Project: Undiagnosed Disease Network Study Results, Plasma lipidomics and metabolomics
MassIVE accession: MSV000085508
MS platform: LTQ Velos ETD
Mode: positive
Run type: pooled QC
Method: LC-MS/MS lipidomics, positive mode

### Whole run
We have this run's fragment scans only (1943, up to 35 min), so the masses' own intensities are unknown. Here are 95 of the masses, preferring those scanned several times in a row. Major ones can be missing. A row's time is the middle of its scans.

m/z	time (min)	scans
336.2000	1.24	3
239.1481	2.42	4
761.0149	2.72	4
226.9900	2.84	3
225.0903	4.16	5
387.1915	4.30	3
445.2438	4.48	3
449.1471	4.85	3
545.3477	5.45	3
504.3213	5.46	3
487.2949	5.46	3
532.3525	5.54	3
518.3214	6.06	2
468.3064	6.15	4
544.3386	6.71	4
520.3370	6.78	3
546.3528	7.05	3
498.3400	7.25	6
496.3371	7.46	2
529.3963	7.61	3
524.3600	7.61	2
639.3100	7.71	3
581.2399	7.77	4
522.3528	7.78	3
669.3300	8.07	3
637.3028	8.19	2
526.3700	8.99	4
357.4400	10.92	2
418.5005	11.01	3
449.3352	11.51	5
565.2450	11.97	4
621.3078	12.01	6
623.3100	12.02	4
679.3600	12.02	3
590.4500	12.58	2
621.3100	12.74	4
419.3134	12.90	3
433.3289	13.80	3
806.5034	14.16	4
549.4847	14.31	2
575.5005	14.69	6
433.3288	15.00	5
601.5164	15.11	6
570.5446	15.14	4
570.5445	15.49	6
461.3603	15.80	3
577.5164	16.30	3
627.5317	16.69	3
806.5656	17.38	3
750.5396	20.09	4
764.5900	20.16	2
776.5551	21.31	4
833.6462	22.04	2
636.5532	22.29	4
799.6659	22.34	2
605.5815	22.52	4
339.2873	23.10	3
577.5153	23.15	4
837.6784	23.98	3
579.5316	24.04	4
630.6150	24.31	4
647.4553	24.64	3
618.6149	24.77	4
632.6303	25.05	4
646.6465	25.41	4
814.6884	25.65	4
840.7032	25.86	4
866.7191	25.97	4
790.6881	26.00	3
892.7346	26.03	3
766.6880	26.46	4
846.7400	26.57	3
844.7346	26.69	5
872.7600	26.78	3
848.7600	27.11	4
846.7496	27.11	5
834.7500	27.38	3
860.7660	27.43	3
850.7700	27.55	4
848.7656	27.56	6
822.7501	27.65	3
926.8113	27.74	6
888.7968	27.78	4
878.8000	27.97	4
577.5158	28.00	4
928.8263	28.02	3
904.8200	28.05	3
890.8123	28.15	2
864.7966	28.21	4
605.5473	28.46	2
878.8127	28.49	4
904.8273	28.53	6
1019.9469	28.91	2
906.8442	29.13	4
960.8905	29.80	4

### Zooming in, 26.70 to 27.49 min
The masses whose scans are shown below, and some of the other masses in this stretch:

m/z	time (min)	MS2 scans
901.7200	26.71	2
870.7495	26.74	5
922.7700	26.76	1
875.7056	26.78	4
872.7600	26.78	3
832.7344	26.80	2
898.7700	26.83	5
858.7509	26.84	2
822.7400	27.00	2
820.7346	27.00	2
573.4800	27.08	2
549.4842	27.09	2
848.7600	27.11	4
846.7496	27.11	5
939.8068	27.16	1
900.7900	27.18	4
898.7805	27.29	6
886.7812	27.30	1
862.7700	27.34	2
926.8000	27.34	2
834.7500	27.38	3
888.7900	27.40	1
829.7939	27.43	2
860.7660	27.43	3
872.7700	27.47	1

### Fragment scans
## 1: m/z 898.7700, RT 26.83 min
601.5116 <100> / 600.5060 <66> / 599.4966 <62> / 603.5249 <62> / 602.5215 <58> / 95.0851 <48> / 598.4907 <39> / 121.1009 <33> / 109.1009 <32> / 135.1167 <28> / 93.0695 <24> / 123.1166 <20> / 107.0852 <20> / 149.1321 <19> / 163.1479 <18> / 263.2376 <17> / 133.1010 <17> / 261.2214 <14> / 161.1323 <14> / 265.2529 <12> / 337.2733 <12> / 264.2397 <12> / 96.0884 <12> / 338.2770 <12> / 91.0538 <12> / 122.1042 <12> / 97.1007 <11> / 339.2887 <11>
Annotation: Ion formula C57H102NO6+; adduct and structure open. The selected precursor is its M+2 isotope peak.

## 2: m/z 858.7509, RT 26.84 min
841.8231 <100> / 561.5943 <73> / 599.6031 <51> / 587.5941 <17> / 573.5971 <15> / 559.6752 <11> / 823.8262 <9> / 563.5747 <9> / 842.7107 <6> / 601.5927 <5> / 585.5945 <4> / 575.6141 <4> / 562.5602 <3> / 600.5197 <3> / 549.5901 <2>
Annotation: Ion formula C54H100NO6+; adduct and structure open. This scan alone may not settle the call.

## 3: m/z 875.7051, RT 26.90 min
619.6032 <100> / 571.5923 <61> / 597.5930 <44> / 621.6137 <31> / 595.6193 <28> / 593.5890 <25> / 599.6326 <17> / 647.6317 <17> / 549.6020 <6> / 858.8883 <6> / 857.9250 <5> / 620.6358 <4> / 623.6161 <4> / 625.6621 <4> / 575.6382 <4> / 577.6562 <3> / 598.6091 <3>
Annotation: Ion formula C55H96NaO6+; adduct and structure open. This scan alone may not settle the call.

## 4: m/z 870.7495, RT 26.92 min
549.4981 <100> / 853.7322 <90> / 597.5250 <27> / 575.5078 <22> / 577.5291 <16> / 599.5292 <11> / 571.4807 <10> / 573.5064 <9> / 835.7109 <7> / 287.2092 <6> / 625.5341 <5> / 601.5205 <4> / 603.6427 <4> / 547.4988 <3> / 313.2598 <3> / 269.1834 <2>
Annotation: Best ion formula, uncertain: C55H100NO6+.

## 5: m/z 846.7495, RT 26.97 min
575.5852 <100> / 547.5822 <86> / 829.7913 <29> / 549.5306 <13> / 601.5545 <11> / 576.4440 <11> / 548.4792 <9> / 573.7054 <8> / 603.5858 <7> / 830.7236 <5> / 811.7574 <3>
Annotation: Best ion formula, uncertain: C53H100NO6+.

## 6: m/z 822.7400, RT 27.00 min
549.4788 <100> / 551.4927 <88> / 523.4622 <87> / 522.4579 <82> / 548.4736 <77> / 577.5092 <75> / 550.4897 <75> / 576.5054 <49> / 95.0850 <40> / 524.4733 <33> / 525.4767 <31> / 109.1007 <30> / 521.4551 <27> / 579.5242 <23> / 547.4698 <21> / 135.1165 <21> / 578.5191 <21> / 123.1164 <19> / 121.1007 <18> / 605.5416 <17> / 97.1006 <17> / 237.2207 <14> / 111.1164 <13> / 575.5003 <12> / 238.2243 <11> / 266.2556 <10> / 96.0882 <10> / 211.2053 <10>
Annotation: Ion formula C51H98NO6+; adduct and structure open. The selected precursor is its M+2 isotope peak.

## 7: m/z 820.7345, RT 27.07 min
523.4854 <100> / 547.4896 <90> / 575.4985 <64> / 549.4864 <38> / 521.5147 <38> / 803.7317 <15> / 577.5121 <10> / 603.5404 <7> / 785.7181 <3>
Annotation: Ion formula C51H98NO6+; adduct and structure open.

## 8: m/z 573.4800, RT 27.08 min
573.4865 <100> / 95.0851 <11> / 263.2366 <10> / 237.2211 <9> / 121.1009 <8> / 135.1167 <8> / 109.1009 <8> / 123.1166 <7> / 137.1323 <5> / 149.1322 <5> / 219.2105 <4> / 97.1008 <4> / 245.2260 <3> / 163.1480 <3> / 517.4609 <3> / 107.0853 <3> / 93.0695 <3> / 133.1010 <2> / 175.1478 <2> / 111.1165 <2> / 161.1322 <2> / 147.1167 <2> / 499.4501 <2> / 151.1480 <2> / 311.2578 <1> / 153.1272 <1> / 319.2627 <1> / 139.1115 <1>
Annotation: Low-mass fragments fit 135.1167 C10H15+, 123.1166 C9H15+, 121.1009 C9H13+, 109.1009 C8H13+, 95.0851 C7H11+.

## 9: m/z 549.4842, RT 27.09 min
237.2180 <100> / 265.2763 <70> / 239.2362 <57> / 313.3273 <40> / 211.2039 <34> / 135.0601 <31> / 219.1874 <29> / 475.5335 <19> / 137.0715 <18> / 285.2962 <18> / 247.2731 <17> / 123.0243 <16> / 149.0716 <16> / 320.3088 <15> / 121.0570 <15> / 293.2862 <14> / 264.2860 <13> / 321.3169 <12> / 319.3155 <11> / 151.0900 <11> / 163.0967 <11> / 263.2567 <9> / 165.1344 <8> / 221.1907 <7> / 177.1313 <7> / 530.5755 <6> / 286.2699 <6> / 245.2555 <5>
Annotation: Ion formula C35H65O4+; adduct and structure open. This scan alone may not settle the call.

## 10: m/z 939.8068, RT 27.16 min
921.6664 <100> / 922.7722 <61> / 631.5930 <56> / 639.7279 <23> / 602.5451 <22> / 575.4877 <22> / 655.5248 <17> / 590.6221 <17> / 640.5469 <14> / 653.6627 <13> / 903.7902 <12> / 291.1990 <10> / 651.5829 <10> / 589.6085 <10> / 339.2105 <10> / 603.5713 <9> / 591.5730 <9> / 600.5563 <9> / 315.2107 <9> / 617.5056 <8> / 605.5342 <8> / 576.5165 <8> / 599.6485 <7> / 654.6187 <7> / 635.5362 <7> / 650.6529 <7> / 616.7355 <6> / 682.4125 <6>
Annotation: Ion formula C59H107N2O6+; adduct and structure open. This ion alone may not settle the call.

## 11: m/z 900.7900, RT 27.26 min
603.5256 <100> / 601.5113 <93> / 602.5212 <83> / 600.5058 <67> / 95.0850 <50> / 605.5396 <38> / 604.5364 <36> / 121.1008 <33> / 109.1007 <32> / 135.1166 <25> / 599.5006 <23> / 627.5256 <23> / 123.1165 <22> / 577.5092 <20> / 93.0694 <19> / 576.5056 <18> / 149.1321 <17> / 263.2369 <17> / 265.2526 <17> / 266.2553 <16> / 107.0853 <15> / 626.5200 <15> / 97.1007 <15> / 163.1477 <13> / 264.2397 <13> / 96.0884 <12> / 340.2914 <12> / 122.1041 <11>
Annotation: Best ion formula, uncertain: C57H104NO6+. The selected precursor is its M+2 isotope peak.

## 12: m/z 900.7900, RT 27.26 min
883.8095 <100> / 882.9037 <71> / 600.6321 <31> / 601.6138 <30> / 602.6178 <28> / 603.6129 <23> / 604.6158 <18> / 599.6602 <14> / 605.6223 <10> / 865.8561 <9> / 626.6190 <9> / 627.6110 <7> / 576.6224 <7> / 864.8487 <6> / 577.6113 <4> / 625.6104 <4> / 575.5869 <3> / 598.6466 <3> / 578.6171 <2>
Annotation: Best ion formula, uncertain: C57H104NO6+. The selected precursor is its M+2 isotope peak.

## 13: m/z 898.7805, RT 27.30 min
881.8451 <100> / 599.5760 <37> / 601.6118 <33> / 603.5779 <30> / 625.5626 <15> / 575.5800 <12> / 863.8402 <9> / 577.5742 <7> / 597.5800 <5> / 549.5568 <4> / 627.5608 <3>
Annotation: Best ion formula, uncertain: C57H104NO6+.

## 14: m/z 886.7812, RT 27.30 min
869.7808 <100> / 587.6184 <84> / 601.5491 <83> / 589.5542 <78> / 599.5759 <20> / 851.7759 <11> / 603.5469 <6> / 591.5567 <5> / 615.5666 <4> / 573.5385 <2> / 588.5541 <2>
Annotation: Best ion formula, uncertain: C56H104NO6+. This scan alone may not settle the call. Confidence 0.73.

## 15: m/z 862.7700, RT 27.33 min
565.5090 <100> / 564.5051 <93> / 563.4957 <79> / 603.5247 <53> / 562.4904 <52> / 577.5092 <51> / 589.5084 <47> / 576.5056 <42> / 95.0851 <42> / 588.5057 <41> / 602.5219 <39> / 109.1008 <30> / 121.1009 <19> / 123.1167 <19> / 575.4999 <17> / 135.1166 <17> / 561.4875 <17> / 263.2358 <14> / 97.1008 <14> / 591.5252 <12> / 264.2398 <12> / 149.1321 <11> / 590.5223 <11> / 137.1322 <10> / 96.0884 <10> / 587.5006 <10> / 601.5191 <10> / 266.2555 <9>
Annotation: Best ion formula, uncertain: C54H102NO6+. The selected precursor is its M+2 isotope peak.

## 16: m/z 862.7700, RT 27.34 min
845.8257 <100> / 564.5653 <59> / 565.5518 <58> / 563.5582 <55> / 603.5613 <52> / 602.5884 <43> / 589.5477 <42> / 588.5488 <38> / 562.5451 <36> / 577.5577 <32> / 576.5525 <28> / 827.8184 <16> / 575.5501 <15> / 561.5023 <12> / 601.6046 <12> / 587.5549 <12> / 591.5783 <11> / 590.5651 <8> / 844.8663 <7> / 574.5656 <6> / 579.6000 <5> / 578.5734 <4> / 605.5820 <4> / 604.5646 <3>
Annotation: Best ion formula, uncertain: C54H102NO6+. The selected precursor is its M+2 isotope peak.

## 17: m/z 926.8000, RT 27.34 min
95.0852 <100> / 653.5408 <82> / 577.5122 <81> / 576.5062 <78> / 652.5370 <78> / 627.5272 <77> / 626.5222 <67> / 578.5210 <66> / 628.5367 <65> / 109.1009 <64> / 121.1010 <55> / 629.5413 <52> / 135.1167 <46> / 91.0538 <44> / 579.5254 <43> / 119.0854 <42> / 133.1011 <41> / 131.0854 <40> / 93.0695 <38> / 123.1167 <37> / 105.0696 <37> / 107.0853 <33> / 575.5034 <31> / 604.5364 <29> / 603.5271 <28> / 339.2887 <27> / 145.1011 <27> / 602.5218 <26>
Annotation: Best ion formula, uncertain: C59H106NO6+.

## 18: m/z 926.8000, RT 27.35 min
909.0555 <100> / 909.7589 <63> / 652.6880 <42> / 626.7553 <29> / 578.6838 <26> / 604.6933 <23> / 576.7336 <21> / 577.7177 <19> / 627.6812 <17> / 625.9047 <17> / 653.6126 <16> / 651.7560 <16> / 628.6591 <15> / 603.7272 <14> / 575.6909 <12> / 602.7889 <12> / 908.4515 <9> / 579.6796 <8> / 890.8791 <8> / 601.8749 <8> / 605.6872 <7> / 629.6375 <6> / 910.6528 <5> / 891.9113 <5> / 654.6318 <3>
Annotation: Best ion formula, uncertain: C59H106NO6+. The selected precursor is its M+2 isotope peak.

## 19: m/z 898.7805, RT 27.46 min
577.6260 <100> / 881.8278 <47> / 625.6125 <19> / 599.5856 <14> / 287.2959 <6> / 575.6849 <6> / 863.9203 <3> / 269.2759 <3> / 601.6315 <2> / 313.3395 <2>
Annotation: Likely formula C57H100O6 ([M+NH4]+, ion C57H104NO6+). Confidence 0.73.

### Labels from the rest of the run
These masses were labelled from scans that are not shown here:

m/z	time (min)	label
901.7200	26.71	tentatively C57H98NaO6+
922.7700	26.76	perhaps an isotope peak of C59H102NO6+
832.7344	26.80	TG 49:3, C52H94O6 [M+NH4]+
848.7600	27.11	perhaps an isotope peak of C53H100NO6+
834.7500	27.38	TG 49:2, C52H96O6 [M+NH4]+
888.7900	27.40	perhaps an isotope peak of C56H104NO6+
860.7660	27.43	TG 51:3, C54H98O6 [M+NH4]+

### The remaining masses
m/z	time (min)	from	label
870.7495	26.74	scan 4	tentatively C55H100NO6+
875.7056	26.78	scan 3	probably C55H96NaO6+
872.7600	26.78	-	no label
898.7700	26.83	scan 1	perhaps an isotope peak of C57H102NO6+
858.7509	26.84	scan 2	probably C54H100NO6+
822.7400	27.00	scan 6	perhaps an isotope peak of C51H98NO6+
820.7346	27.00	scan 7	probably C51H98NO6+
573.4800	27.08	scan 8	no label
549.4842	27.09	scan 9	probably C35H65O4+
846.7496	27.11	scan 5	tentatively C53H100NO6+
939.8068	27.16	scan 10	probably C59H107N2O6+
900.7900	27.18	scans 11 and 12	perhaps an isotope peak of C57H104NO6+
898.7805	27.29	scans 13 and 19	probably C57H100O6 [M+NH4]+
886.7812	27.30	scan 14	tentatively C56H104NO6+
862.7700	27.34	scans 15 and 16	perhaps an isotope peak of C54H102NO6+
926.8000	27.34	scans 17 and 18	perhaps an isotope peak of C59H106NO6+
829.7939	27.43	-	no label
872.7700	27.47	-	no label